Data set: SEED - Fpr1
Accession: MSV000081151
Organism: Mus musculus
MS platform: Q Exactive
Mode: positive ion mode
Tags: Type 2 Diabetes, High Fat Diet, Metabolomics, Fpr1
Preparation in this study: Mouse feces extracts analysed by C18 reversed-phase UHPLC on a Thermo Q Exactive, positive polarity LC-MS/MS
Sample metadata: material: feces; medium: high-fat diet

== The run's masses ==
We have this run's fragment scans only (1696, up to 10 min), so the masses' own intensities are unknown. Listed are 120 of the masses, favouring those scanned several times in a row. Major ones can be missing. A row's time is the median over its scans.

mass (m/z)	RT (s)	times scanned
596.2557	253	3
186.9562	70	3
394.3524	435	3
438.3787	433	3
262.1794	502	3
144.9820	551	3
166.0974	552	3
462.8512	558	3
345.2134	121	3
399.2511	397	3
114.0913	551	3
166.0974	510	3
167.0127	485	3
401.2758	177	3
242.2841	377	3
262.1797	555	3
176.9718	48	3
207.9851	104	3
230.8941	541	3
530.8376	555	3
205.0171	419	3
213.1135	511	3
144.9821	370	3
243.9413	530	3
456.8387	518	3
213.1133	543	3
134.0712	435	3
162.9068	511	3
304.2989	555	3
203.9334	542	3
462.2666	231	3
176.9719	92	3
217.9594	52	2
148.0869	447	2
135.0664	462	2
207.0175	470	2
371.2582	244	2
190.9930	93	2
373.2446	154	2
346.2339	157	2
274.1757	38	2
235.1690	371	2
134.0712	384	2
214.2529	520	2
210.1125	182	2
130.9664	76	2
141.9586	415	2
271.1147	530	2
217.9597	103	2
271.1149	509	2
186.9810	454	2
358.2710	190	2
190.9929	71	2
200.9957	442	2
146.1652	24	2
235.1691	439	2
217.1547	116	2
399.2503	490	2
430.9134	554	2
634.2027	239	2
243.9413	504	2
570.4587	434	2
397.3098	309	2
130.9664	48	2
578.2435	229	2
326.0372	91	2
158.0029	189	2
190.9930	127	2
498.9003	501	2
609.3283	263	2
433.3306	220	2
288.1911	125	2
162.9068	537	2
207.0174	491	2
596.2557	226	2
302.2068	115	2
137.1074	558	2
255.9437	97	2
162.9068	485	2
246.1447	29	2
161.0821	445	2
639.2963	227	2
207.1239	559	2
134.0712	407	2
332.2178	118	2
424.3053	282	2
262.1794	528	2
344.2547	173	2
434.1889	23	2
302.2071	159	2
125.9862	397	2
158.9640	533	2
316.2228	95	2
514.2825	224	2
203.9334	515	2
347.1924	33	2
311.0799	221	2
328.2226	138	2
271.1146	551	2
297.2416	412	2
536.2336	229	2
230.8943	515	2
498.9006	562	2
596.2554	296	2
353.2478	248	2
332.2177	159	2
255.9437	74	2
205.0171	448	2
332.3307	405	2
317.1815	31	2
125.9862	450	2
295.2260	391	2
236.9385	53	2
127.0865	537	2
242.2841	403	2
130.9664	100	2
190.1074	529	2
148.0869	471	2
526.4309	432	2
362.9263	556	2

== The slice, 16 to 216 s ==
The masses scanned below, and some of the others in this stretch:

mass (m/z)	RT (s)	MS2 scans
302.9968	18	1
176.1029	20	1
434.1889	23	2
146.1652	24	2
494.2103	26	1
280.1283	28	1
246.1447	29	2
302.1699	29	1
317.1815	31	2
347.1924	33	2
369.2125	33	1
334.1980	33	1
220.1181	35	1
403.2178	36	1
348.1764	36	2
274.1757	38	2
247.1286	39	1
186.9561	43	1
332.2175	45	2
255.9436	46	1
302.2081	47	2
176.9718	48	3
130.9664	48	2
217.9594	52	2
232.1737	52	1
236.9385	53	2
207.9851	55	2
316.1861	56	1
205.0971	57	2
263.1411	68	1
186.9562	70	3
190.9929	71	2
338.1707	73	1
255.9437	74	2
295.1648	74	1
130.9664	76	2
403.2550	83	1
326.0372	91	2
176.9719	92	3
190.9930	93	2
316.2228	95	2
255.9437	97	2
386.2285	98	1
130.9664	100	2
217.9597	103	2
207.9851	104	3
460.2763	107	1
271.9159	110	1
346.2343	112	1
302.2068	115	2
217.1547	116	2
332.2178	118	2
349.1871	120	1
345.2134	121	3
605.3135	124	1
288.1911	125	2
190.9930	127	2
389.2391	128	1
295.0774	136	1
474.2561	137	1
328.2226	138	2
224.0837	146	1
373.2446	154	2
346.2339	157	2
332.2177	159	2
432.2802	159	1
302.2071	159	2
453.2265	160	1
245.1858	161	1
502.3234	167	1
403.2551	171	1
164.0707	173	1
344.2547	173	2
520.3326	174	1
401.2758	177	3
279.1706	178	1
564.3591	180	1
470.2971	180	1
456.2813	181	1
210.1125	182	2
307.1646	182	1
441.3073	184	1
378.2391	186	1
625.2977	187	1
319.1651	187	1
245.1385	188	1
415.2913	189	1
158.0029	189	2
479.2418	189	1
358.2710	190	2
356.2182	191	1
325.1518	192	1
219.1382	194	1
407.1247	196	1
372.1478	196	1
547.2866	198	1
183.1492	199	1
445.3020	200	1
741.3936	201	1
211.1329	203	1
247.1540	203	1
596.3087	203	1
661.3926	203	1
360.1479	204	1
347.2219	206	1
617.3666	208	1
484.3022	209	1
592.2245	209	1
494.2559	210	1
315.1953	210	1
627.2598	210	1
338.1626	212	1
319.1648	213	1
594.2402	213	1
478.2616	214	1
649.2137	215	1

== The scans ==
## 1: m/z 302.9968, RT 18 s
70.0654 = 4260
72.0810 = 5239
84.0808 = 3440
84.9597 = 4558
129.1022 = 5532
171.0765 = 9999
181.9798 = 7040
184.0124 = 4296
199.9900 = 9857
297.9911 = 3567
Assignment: By mass alone: 84.0808 C5H10N+, 72.0810 C4H10N+, 70.0654 C4H8N+. Often a marker: 84.0808 (lysine or pipecolate immonium), 70.0654 (proline immonium); isomers are possible. No confident formula. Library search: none.

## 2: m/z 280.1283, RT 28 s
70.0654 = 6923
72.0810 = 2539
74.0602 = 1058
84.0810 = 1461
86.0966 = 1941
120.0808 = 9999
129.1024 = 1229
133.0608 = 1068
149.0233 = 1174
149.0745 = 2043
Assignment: [M+H]+ of C13H17N3O4; a weak lead is Phe-Asn, NC(=O)CC(NC(=O)C(N)Cc1ccccc1)C(=O)O or something close to it. Estimated probability 0.57. Class: Carboxylic acids and derivatives.
Annotated peaks: 70.0654: C4H8N+; 72.0810: C4H10N+; 74.0602: C3H8NO+; 84.0810: C5H10N+; 86.0966: C5H12N+; 120.0808: C8H10N+; 129.1024: C6H13N2O+; 133.0608: C4H9N2O3+; 149.0233: C8H5O3+

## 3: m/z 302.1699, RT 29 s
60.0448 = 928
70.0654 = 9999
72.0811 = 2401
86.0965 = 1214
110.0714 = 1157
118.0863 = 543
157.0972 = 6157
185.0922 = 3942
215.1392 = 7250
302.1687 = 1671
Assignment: Likely Ser-Pro-Val, CC(C)C(NC(=O)C1CCCN1C(=O)C(N)CO)C(=O)O or a close isomer (C13H23N3O5, [M+H]+). Estimated probability 0.72. Class: Carboxylic acids and derivatives.
Annotated peaks: 60.0448: C2H6NO+; 70.0654: C4H8N+; 72.0811: C4H10N+; 86.0965: C5H12N+; 110.0714: C5H8N3+; 118.0863: C5H12NO2+; 157.0972: C7H13N2O2+; 185.0922: C8H13N2O3+; 215.1392: C10H19N2O3+; 302.1687: precursor

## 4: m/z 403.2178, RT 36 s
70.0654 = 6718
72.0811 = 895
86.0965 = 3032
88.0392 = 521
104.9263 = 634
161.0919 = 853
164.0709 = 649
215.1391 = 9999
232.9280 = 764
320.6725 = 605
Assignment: Tentative composition C17H31N4O7+. This ion alone may not settle the call. Estimated probability 0.60.
Annotated peaks: 70.0654: C4H8N+; 72.0811: C4H10N+; 86.0965: C5H12N+; 88.0392: C3H6NO2+; 161.0919: C6H13N2O3+; 164.0709: C9H10NO2+; 215.1391: C10H19N2O3+

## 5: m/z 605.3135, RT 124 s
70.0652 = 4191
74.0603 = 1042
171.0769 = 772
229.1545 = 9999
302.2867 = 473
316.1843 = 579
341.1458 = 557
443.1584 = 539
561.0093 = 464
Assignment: Likely formula C25H44N6O11 ([M+H]+, ion C25H45N6O11+). Estimated probability 0.90. Class: Polypeptides.
Annotated peaks: 70.0652: C4H8N+; 74.0603: C3H8NO+; 171.0769: C7H11N2O3+; 229.1545: C11H21N2O3+; 341.1458: C14H21N4O6+

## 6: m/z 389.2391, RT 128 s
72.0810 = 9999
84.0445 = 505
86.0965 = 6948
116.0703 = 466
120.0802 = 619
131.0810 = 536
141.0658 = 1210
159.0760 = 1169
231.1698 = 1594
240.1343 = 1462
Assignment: Likely formula C17H32N4O6 ([M+H]+, ion C17H33N4O6+). This scan alone may not settle the call. Estimated probability 0.93.
Annotated peaks: 72.0810: C4H10N+; 84.0445: C4H6NO+; 86.0965: C5H12N+; 116.0703: C5H10NO2+; 120.0802: C8H10N+; 131.0810: C5H11N2O2+; 141.0658: C6H9N2O2+; 159.0760: C6H11N2O3+; 231.1698: C11H23N2O3+; 240.1343: C11H18N3O3+
Possible structures for C17H32N4O6 [M+H]+ (probability): CC(C)CC(NC(=O)C(NC(=O)CN)C(C)O)C(=O)NC(C(=O)O)C(C)C (in silico), p=15%; not listed, p=85%

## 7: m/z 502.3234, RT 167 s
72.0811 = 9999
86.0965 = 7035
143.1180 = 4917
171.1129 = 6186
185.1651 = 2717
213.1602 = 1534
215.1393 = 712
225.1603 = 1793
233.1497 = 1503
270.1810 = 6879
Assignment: Likely formula C23H43N5O7 ([M+H]+, ion C23H44N5O7+). Estimated probability 0.99. Class: Carboxylic acids and derivatives.
Annotated peaks: 72.0811: C4H10N+; 86.0965: C5H12N+; 143.1180: C7H15N2O+; 171.1129: C8H15N2O2+; 185.1651: C10H21N2O+; 213.1602: C11H21N2O2+; 215.1393: C10H19N2O3+; 225.1603: C12H21N2O2+; 233.1497: C10H21N2O4+; 270.1810: C13H24N3O3+

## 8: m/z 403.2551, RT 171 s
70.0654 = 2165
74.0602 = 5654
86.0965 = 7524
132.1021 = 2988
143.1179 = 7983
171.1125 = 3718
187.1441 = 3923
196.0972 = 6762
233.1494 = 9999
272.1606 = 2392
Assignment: Likely formula C18H34N4O6 ([M+H]+, ion C18H35N4O6+). Estimated probability 0.97.
Annotated peaks: 70.0654: C4H8N+; 74.0602: C3H8NO+; 86.0965: C5H12N+; 132.1021: C6H14NO2+; 143.1179: C7H15N2O+; 171.1125: C8H15N2O2+; 187.1441: C9H19N2O2+; 196.0972: C10H14NO3+; 233.1494: C10H21N2O4+; 272.1606: C12H22N3O4+

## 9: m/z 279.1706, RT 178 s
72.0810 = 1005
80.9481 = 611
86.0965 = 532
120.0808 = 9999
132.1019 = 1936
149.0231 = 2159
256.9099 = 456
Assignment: Composition C15H23N2O3+; not identified further. Estimated probability 0.98. Class: Carboxylic acids and derivatives. May be an in-source fragment.
Annotated peaks: 72.0810: C4H10N+; 86.0965: C5H12N+; 120.0808: C8H10N+; 132.1019: C6H14NO2+; 149.0231: C8H5O3+

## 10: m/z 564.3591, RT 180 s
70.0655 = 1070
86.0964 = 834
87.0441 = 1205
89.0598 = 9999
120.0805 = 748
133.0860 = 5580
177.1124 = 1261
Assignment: [M+NH4]+ of C24H50O13: dodecaethylene glycol, OCCOCCOCCOCCOCCOCCOCCOCCOCCOCCOCCOCCO. Estimated probability 0.95. Class: Organooxygen compounds.
Annotated peaks: 87.0441: C4H7O2+; 89.0598: C4H9O2+ (piece *CCOCCO); 133.0860: C6H13O3+ (piece *CCOCCOCCO); 177.1124: C8H17O4+ (piece *CCOCCOCCOCCO)
Possible structures for C24H50O13 [M+NH4]+ (probability): dodecaethylene glycol, OCCOCCOCCOCCOCCOCCOCCOCCOCCOCCOCCOCCO, p=95%; not listed, p=5%

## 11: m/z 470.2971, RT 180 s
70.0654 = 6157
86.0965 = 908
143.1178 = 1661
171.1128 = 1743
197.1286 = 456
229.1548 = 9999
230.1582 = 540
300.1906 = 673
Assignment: Likely formula C22H39N5O6 ([M+H]+, ion C22H40N5O6+). Estimated probability 0.98. Class: Polypeptides.
Annotated peaks: 70.0654: C4H8N+; 86.0965: C5H12N+; 143.1178: C7H15N2O+; 171.1128: C8H15N2O2+; 197.1286: C10H17N2O2+; 229.1548: C11H21N2O3+

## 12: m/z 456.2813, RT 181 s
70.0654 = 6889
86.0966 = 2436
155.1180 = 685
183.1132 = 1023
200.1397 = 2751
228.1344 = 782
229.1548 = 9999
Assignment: Composition C21H38N5O6+; not identified further. Estimated probability 0.99. Class: Polypeptides.
Annotated peaks: 70.0654: C4H8N+; 86.0966: C5H12N+; 155.1180: C8H15N2O+; 183.1132: C9H15N2O2+; 200.1397: C9H18N3O2+; 228.1344: C10H18N3O3+; 229.1548: C11H21N2O3+

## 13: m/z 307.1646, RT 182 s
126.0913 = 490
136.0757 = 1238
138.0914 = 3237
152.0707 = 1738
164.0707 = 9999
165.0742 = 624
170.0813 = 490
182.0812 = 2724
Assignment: Composition C16H23N2O4+; not identified further. Estimated probability 0.99.
Annotated peaks: 126.0913: C7H12NO+; 136.0757: C8H10NO+; 138.0914: C8H12NO+; 152.0707: C8H10NO2+; 164.0707: C9H10NO2+; 170.0813: C8H12NO3+; 182.0812: C9H12NO3+

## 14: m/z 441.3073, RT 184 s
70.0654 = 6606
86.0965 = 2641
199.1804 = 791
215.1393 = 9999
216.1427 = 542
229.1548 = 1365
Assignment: Likely formula C22H40N4O5 ([M+H]+, ion C22H41N4O5+). Estimated probability 1.00. Class: Polypeptides.
Annotated peaks: 70.0654: C4H8N+; 86.0965: C5H12N+; 199.1804: C11H23N2O+; 215.1393: C10H19N2O3+; 229.1548: C11H21N2O3+
Possible structures for C22H40N4O5 [M+H]+ (probability): CCC(C)C(NC(=O)C(N)CC(C)C)C(=O)N1CCCC1C(=O)NC(C(=O)O)C(C)C (in silico), p=4%; CC(C)CC(N)C(=O)NC(CC(C)C)C(=O)N1CCCC1C(=O)NC(C(=O)O)C(C)C (in silico), p=3%; CCC(C)C(N)C(=O)NC(C(=O)N1CCCC1C(=O)NC(C(=O)O)C(C)C)C(C)CC (in silico), p=3%; not listed, p=90%

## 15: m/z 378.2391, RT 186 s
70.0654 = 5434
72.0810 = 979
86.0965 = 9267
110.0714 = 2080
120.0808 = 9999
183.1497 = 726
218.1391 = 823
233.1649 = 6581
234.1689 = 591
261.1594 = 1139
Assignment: Likely formula C20H31N3O4 ([M+H]+, ion C20H32N3O4+). Estimated probability 0.97.
Annotated peaks: 70.0654: C4H8N+; 72.0810: C4H10N+; 86.0965: C5H12N+; 110.0714: C5H8N3+; 120.0808: C8H10N+; 183.1497: C10H19N2O+; 218.1391: C10H20NO4+; 233.1649: C14H21N2O+; 261.1594: C15H21N2O2+
Possible structures for C20H31N3O4 [M+H]+ (probability): Ile-Phe-Val, CCC(C)C(N)C(=O)NC(Cc1ccccc1)C(=O)NC(C(=O)O)C(C)C, p=23%; Leu-Phe-Val, CC(C)CC(N)C(=O)NC(Cc1ccccc1)C(=O)NC(C(=O)O)C(C)C, p=5%; Leu-Val-Phe, CC(C)CC(N)C(=O)NC(C(=O)NC(Cc1ccccc1)C(=O)O)C(C)C, p=4%; not listed, p=68%

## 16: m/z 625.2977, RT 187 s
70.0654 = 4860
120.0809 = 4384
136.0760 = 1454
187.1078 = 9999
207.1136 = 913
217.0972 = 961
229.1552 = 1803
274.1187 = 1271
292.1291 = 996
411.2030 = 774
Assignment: Likely formula C31H40N6O8 ([M+H]+, ion C31H41N6O8+). Estimated probability 0.98.
Annotated peaks: 70.0654: C4H8N+; 120.0809: C8H10N+; 136.0760: C8H10NO+; 187.1078: C8H15N2O3+; 207.1136: C11H15N2O2+; 217.0972: C12H13N2O2+; 229.1552: C11H21N2O3+; 274.1187: C14H16N3O3+; 292.1291: C14H18N3O4+; 411.2030: C22H27N4O4+
Possible structures for C31H40N6O8 [M+H]+ (probability): CC(NC(=O)C1CCCN1C(=O)C(Cc1ccccc1)NC(=O)CNC(=O)C(CO)NC(=O)C(N)Cc1ccccc1)C(=O)O (in silico), p=21%; not listed, p=79%

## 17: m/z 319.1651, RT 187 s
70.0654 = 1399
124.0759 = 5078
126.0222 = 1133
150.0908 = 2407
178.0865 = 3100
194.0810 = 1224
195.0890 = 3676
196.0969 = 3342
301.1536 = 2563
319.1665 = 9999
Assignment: Composition C17H23N2O4+; not identified further. Estimated probability 0.98.
Annotated peaks: 70.0654: C4H8N+; 124.0759: C7H10NO+; 150.0908: C9H12NO+; 178.0865: C10H12NO2+; 194.0810: C10H12NO3+; 195.0890: C10H13NO3+•; 196.0969: C10H14NO3+; 319.1665: precursor

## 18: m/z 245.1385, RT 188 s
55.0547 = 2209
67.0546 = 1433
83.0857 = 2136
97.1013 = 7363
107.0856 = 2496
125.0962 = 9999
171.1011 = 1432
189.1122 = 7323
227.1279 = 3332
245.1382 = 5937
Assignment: Composition C12H21O5+; not identified further. Estimated probability 0.99.
Annotated peaks: 55.0547: C4H7+; 67.0546: C5H7+; 83.0857: C6H11+; 97.1013: C7H13+; 107.0856: C8H11+; 125.0962: C8H13O+; 171.1011: C9H15O3+; 189.1122: C9H17O4+; 227.1279: C12H19O4+; 245.1382: precursor

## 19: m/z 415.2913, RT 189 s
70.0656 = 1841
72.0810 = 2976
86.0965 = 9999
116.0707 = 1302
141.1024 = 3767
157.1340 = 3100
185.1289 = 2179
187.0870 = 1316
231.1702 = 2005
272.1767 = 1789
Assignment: Likely formula C20H38N4O5 ([M+H]+, ion C20H39N4O5+). Estimated probability 0.94. Class: Polypeptides.
Annotated peaks: 70.0656: C4H8N+; 72.0810: C4H10N+; 86.0965: C5H12N+; 116.0707: C5H10NO2+; 141.1024: C7H13N2O+; 157.1340: C8H17N2O+; 185.1289: C9H17N2O2+; 187.0870: C11H11N2O+; 231.1702: C11H23N2O3+; 272.1767: C18H24O2+•

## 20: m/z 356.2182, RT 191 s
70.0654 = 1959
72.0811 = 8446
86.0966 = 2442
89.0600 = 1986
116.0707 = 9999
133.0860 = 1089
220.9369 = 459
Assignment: Likely formula C17H29N3O5 ([M+H]+, ion C17H30N3O5+). Estimated probability 0.97. Class: Carboxylic acids and derivatives.
Annotated peaks: 70.0654: C4H8N+; 72.0811: C4H10N+; 86.0966: C5H12N+; 116.0707: C5H10NO2+

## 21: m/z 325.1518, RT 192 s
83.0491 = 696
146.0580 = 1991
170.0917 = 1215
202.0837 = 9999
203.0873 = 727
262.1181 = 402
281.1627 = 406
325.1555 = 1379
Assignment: Composition C17H22N2NaO3+; not identified further. This ion alone may not settle the call. Estimated probability 0.95.
Annotated peaks: 83.0491: C5H7O+; 146.0580: C7H9NNaO+; 202.0837: C10H13NNaO2+; 281.1627: C16H22N2NaO+; 325.1555: precursor

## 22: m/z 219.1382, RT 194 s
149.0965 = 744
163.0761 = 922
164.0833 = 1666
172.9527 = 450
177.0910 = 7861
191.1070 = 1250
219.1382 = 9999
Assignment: Composition C14H19O2+; not identified further. Estimated probability 0.99.
Annotated peaks: 149.0965: C10H13O+; 163.0761: C10H11O2+; 164.0833: C10H12O2+•; 177.0910: C11H13O2+; 191.1070: C12H15O2+; 219.1382: precursor
Possible structures for C14H18O2 [M+H]+ (probability): 2,2,7,7-tetramethyl-3,6-dihydrofuro[3,2-g][1]benzofuran, CC1(C)Cc2ccc3c(c2O1)OC(C)(C)C3, p=24%; 2,2-dimethyl-7-(2-methylprop-2-enoxy)-3H-1-benzofuran, C=C(C)COc1cccc2c1OC(C)(C)C2, p=17%; not listed, p=59%

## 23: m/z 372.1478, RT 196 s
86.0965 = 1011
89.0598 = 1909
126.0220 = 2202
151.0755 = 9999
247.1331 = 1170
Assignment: Likely formula C17H25NO6S ([M+H]+, ion C17H26NO6S+). Estimated probability 0.95. Class: Benzopyrans.
Annotated peaks: 86.0965: C5H12N+; 89.0598: C4H9O2+; 126.0220: C2H8NO3S+; 151.0755: C9H11O2+; 247.1331: C15H19O3+
Possible structures for C17H25NO6S [M+H]+ (probability): Cc1c(O)cc2c(c1C)OC(C)(CCC(=O)NCCS(=O)(=O)O)CC2 (in silico), p=17%; not listed, p=83%

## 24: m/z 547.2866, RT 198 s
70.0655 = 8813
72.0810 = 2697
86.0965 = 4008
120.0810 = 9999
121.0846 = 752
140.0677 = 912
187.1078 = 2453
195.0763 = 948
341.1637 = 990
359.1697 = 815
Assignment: Likely formula C26H38N6O7 ([M+H]+, ion C26H39N6O7+). Estimated probability 0.93. Class: Polypeptides.
Annotated peaks: 70.0655: C4H8N+; 72.0810: C4H10N+; 86.0965: C5H12N+; 120.0810: C8H10N+; 187.1078: C8H15N2O3+; 195.0763: C9H11N2O3+; 341.1637: C23H21N2O+

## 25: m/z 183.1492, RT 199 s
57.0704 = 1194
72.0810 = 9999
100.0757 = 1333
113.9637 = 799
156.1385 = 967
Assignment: Composition C10H19N2O+; not identified further. Estimated probability 1.00.
Annotated peaks: 57.0704: C4H9+; 72.0810: C4H10N+; 100.0757: C5H10NO+; 156.1385: C9H18NO+

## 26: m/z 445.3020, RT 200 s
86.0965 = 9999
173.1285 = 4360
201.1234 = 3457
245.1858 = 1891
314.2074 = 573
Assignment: Likely formula C21H40N4O6 ([M+H]+, ion C21H41N4O6+). Estimated probability 0.99.
Annotated peaks: 86.0965: C5H12N+; 173.1285: C8H17N2O2+; 201.1234: C9H17N2O3+; 245.1858: C12H25N2O3+; 314.2074: C15H28N3O4+

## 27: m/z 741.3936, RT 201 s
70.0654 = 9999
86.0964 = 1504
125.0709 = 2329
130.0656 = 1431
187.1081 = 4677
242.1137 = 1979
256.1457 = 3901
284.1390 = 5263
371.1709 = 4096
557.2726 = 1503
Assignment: Likely formula C36H52N8O9 ([M+H]+, ion C36H53N8O9+). Estimated probability 0.97.
Annotated peaks: 70.0654: C4H8N+; 86.0964: C5H12N+; 125.0709: C6H9N2O+; 130.0656: C9H8N+; 187.1081: C8H15N2O3+; 242.1137: C10H16N3O4+; 256.1457: C17H20O2+•; 284.1390: C16H18N3O2+

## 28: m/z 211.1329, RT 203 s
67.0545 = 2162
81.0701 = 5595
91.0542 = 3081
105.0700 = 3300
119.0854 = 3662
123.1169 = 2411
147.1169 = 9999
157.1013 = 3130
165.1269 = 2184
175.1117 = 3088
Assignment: Composition C12H19O3+; not identified further. May be an in-source fragment. Estimated probability 1.00.
Annotated peaks: 67.0545: C5H7+; 81.0701: C6H9+; 91.0542: C7H7+; 105.0700: C8H9+; 119.0854: C9H11+; 123.1169: C9H15+; 147.1169: C11H15+; 157.1013: C12H13+; 165.1269: C11H17O+; 175.1117: C12H15O+

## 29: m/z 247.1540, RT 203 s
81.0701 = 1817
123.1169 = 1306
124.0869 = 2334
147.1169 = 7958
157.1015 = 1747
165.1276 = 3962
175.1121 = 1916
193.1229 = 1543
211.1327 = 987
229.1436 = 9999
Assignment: Likely formula C12H22O5 ([M+H]+, ion C12H23O5+). Estimated probability 1.00.
Annotated peaks: 81.0701: C6H9+; 123.1169: C9H15+; 147.1169: C11H15+; 157.1015: C12H13+; 165.1276: C11H17O+; 175.1121: C12H15O+; 193.1229: C12H17O2+; 211.1327: C12H19O3+; 229.1436: C12H21O4+
Possible structures for C12H22O5 [M+H]+ (probability): 3-hydroxydodecanedioic acid, O=C(O)CCCCCCCCC(O)CC(=O)O, p=43%; 6-hydroxydodecanedioic acid, O=C(O)CCCCCC(O)CCCCC(=O)O, p=8%; 5-hydroxydodecanedioic acid, O=C(O)CCCCCCC(O)CCCC(=O)O, p=5%; not listed, p=44%

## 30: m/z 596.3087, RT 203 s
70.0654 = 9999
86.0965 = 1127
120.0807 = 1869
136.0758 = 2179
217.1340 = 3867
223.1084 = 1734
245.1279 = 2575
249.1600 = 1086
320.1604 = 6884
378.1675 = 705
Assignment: Likely formula C31H41N5O7 ([M+H]+, ion C31H42N5O7+). Estimated probability 0.93.
Annotated peaks: 70.0654: C4H8N+; 86.0965: C5H12N+; 120.0807: C8H10N+; 136.0758: C8H10NO+; 217.1340: C13H17N2O+; 223.1084: C11H15N2O3+; 245.1279: C14H17N2O2+; 249.1600: C14H21N2O2+; 320.1604: C16H22N3O4+
Possible structures for C31H41N5O7 [M+H]+ (probability): CCC(C)C(NC(=O)C(N)Cc1ccc(O)cc1)C(=O)N1CCCC1C(=O)NC(Cc1ccccc1)C(=O)NCC(=O)O (in silico), p=16%; CC(C)CC(NC(=O)C(N)Cc1ccc(O)cc1)C(=O)N1CCCC1C(=O)NC(Cc1ccccc1)C(=O)NCC(=O)O (in silico), p=3%; not listed, p=81%

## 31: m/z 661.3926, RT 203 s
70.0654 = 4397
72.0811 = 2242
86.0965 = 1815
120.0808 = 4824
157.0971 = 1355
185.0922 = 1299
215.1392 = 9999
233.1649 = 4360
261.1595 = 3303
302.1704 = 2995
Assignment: Likely formula C33H52N6O8 ([M+H]+, ion C33H53N6O8+). Estimated probability 0.99. Class: Polypeptides.
Annotated peaks: 70.0654: C4H8N+; 72.0811: C4H10N+; 86.0965: C5H12N+; 120.0808: C8H10N+; 157.0971: C7H13N2O2+; 185.0922: C8H13N2O3+; 215.1392: C10H19N2O3+; 233.1649: C14H21N2O+; 261.1595: C15H21N2O2+; 302.1704: C13H24N3O5+
Possible structures for C33H52N6O8 [M+H]+ (probability): CC(C)CC(NC(=O)C(N)Cc1ccccc1)C(=O)NC(C(=O)NC(CO)C(=O)N1CCCC1C(=O)NC(C(=O)O)C(C)C)C(C)C (in silico), p=14%; not listed, p=86%

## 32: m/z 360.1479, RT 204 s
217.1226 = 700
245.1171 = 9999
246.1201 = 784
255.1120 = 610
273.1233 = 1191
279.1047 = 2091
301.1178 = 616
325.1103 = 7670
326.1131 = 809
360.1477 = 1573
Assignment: Likely formula C16H22O6S ([M+NH4]+, ion C16H26NO6S+). Estimated probability 0.90.
Annotated peaks: 217.1226: C14H17O2+; 245.1171: C15H17O3+; 279.1047: C15H19O3S+; 325.1103: C16H21O5S+; 360.1477: precursor
Possible structures for C16H22O6S [M+NH4]+ (probability): C=C1CC(O)C2C(CS(=O)OC)C(=O)OC2C2C(C)C(=O)CC12, p=15%; CC1CC2OC(=O)C(CS(C)(=O)=O)C2C(O)C2(C)C(=O)C=CC12, p=7%; C=C1CC(O)C2C(CS(C)(=O)=O)C(=O)OC2C2C(C)C(=O)CC12, p=7%; not listed, p=71%

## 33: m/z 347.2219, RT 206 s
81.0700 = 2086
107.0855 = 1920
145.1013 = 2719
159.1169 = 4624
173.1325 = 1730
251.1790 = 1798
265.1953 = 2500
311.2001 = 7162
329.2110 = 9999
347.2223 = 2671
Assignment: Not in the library, but it fragments like Digitoxigenin (CC12CCC(O)CC1CCC1C2CCC2(C)C(C3=CC(=O)OC3)CCC12O) offset by -28.0313 = -C2H4. 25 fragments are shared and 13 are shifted. So [M+H]+ of C21H30O4. The link is tentative.
Annotated peaks: 81.0700: C6H9+; 107.0855: C8H11+; 145.1013: C11H13+; 159.1169: C12H15+; 173.1325: C13H17+; 251.1790: C19H23+; 265.1953: C20H25+; 311.2001: C21H27O2+; 329.2110: C21H29O3+; 347.2223: precursor

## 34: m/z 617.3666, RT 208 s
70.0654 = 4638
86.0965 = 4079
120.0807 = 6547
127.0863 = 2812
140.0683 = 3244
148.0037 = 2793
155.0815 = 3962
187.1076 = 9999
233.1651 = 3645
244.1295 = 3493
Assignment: Tentative composition C31H49N6O7+. This scan alone may not settle the call. Estimated probability 0.79.
Annotated peaks: 70.0654: C4H8N+; 86.0965: C5H12N+; 120.0807: C8H10N+; 127.0863: C6H11N2O+; 155.0815: C7H11N2O2+; 187.1076: C8H15N2O3+; 233.1651: C14H21N2O+; 244.1295: C10H18N3O4+

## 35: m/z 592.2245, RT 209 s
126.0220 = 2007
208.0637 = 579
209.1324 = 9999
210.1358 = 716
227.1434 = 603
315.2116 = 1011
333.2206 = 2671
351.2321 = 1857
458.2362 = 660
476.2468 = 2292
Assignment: Composition C26H42NO10S2+; not identified further. Estimated probability 0.90. Class: Steroids and steroid derivatives.
Annotated peaks: 126.0220: C2H8NO3S+; 208.0637: C7H14NO4S+; 209.1324: C16H17+; 227.1434: C16H19O+; 315.2116: C24H27+; 333.2206: C24H29O+; 351.2321: C24H31O2+

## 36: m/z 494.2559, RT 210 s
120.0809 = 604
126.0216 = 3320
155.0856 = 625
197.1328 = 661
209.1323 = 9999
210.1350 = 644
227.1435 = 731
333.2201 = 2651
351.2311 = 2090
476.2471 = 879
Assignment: Tentative composition C26H40NO6S+. Estimated probability 0.58. Class: Steroids and steroid derivatives.
Annotated peaks: 120.0809: C8H10N+; 126.0216: C2H8NO3S+; 155.0856: C12H11+; 197.1328: C15H17+; 209.1323: C16H17+; 227.1435: C16H19O+; 351.2311: C24H31O2+; 476.2471: C26H38NO5S+

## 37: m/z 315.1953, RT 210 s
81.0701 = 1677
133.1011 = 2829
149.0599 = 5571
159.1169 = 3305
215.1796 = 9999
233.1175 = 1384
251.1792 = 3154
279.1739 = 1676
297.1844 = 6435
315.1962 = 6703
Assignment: Composition C20H27O3+; not identified further. Estimated probability 0.99.
Annotated peaks: 81.0701: C6H9+; 133.1011: C10H13+; 149.0599: C9H9O2+; 159.1169: C12H15+; 215.1796: C16H23+; 233.1175: C14H17O3+; 251.1792: C19H23+; 279.1739: C20H23O+; 297.1844: C20H25O2+; 315.1962: precursor

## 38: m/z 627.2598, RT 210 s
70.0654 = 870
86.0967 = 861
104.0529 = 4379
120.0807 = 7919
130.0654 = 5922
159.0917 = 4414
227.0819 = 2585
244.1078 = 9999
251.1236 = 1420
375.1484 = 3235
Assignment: By mass alone: 159.0917 C10H11N2+, 130.0654 C9H8N+, 120.0807 C8H10N+, 86.0967 C5H12N+, 70.0654 C4H8N+. Often a marker: 159.0917 (tryptophan immonium), 130.0654 (indole methylene), 120.0807 (phenylalanine immonium); isomers are possible. No confident formula. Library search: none.

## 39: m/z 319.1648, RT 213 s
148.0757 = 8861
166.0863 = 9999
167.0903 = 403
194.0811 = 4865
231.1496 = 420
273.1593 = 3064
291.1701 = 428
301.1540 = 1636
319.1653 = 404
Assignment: Likely formula C17H22N2O4 ([M+H]+, ion C17H23N2O4+). Estimated probability 0.96.
Annotated peaks: 148.0757: C9H10NO+; 166.0863: C9H12NO2+; 194.0811: C10H12NO3+; 231.1496: C14H19N2O+; 273.1593: C16H21N2O2+; 291.1701: C16H23N2O3+; 301.1540: C17H21N2O3+; 319.1653: precursor

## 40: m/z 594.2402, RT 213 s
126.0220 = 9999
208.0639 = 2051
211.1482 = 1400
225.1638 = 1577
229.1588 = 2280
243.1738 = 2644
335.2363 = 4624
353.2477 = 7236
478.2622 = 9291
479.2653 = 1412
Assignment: Likely formula C26H43NO10S2 ([M+H]+, ion C26H44NO10S2+). Estimated probability 0.91.
Annotated peaks: 126.0220: C2H8NO3S+; 208.0639: C7H14NO4S+; 211.1482: C16H19+; 225.1638: C17H21+; 229.1588: C16H21O+; 243.1738: C17H23O+; 335.2363: C24H31O+; 353.2477: C24H33O2+
Possible structures for C26H43NO10S2 [M+H]+ (probability): CC(CCC(=O)NCCS(=O)(=O)O)C1CCC2C3C(OS(=O)(=O)O)CC4CC(=O)CCC4(C)C3CC(O)C12C (in silico), p=8%; CC(CCC(=O)NCCS(=O)(=O)O)C1CCC2C3C(O)C=C4CC(OS(=O)(=O)O)CCC4(C)C3CC(O)C12C, p=7%; CC(CCC(=O)NCCS(=O)(=O)O)C1CCC2C3C(O)CC4CC(=O)CCC4(C)C3CC(OS(=O)(=O)O)C12C (in silico), p=6%; not listed, p=79%

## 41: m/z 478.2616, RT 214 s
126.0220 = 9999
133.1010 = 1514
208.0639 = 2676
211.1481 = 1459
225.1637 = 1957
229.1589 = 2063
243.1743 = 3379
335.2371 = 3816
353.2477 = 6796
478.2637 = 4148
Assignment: Composition C26H40NO5S+; not identified further. Estimated probability 0.99. Class: Steroids and steroid derivatives.
Annotated peaks: 126.0220: C2H8NO3S+; 133.1010: C10H13+; 208.0639: C7H14NO4S+; 211.1481: C16H19+; 225.1637: C17H21+; 229.1589: C16H21O+; 243.1743: C17H23O+; 335.2371: C24H31O+; 353.2477: C24H33O2+; 478.2637: precursor

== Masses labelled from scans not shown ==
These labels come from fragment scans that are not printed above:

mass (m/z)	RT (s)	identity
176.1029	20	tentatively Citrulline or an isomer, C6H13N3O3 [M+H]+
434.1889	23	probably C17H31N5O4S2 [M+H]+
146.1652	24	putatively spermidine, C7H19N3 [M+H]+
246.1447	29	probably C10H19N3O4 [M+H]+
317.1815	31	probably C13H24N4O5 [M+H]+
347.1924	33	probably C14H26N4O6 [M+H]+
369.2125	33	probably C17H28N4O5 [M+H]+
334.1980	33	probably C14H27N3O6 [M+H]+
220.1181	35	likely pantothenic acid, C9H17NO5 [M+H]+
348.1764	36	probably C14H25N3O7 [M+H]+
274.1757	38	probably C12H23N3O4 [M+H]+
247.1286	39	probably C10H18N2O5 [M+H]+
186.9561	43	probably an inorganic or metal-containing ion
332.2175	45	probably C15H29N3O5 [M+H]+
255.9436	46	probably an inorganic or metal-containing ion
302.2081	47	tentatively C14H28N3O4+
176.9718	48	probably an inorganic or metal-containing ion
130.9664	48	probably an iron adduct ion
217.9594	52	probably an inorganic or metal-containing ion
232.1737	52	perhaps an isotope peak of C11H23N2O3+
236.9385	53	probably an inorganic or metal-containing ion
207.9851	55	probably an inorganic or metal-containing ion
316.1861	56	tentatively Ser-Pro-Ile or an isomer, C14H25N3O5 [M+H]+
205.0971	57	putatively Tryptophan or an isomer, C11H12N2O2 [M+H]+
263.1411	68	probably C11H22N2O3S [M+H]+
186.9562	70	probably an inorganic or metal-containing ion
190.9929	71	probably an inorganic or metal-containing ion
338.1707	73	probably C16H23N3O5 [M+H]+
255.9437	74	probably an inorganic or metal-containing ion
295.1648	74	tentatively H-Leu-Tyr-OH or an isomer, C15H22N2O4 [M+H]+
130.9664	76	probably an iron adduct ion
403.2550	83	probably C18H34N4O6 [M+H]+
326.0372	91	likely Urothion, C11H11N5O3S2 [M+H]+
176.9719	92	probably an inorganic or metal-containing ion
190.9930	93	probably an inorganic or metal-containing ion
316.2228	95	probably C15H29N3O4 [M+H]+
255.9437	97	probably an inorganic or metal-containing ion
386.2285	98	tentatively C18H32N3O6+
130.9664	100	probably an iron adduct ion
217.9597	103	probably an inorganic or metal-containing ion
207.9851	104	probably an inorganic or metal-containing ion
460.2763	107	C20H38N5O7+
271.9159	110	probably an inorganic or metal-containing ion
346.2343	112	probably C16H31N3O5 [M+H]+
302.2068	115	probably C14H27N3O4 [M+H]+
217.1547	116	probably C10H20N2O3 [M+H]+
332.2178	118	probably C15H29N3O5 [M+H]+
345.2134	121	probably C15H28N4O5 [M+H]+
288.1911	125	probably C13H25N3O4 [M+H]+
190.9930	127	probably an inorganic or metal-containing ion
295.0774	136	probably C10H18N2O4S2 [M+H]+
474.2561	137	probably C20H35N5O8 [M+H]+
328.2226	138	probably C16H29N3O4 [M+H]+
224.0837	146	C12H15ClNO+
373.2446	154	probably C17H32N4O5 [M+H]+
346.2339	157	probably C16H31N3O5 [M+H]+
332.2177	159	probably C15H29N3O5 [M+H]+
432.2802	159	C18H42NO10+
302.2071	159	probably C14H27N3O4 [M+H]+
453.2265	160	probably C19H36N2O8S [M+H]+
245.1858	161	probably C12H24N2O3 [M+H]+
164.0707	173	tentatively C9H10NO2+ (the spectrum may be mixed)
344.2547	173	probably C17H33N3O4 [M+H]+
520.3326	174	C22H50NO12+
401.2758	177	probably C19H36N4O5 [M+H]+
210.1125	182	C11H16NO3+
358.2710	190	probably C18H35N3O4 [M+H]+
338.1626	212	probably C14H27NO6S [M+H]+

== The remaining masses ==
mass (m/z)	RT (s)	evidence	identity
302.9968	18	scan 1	unassigned
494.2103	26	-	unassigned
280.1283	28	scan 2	tentatively Phe-Asn or an isomer, C13H17N3O4 [M+H]+
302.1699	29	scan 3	likely Ser-Pro-Val or an isomer, C13H23N3O5 [M+H]+
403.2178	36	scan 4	tentatively C17H31N4O7+
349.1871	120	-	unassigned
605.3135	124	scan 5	probably C25H44N6O11 [M+H]+
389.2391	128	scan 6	probably C17H32N4O6 [M+H]+
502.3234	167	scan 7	probably C23H43N5O7 [M+H]+
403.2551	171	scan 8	probably C18H34N4O6 [M+H]+
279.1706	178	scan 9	C15H23N2O3+
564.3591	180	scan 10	dodecaethylene glycol, C24H50O13 [M+NH4]+, usually a lab contaminant
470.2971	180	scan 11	probably C22H39N5O6 [M+H]+
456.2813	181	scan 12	C21H38N5O6+
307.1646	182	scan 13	C16H23N2O4+
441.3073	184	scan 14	probably C22H40N4O5 [M+H]+
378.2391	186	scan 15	probably C20H31N3O4 [M+H]+
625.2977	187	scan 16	probably C31H40N6O8 [M+H]+
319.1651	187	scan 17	C17H23N2O4+
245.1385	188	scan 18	C12H21O5+
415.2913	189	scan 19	probably C20H38N4O5 [M+H]+
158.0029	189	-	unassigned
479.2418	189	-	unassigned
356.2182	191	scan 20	probably C17H29N3O5 [M+H]+
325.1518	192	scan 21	probably C17H22N2NaO3+
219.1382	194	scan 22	C14H19O2+
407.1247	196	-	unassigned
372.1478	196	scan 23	probably C17H25NO6S [M+H]+
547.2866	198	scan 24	probably C26H38N6O7 [M+H]+
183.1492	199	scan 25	C10H19N2O+
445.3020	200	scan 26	probably C21H40N4O6 [M+H]+
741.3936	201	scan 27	probably C36H52N8O9 [M+H]+
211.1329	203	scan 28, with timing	probably [M+H-2H2O]+ of the molecule that gives 247.1540 (C12H22O5)
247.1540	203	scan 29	probably C12H22O5 [M+H]+
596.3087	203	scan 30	probably C31H41N5O7 [M+H]+
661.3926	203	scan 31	probably C33H52N6O8 [M+H]+
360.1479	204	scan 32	probably C16H22O6S [M+NH4]+
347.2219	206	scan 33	probably C21H30O4 [M+H]+
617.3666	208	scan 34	tentatively C31H49N6O7+
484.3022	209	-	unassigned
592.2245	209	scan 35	C26H42NO10S2+
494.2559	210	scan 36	tentatively C26H40NO6S+
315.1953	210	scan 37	C20H27O3+
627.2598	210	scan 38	unassigned
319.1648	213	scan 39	probably C17H22N2O4 [M+H]+
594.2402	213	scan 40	probably C26H43NO10S2 [M+H]+
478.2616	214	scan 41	C26H40NO5S+
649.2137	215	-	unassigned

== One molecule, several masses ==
- At 203 s, 2 masses probably come from one molecule, C12H22O5: 247.1540 [M+H]+ and 211.1329 [M+H-2H2O]+.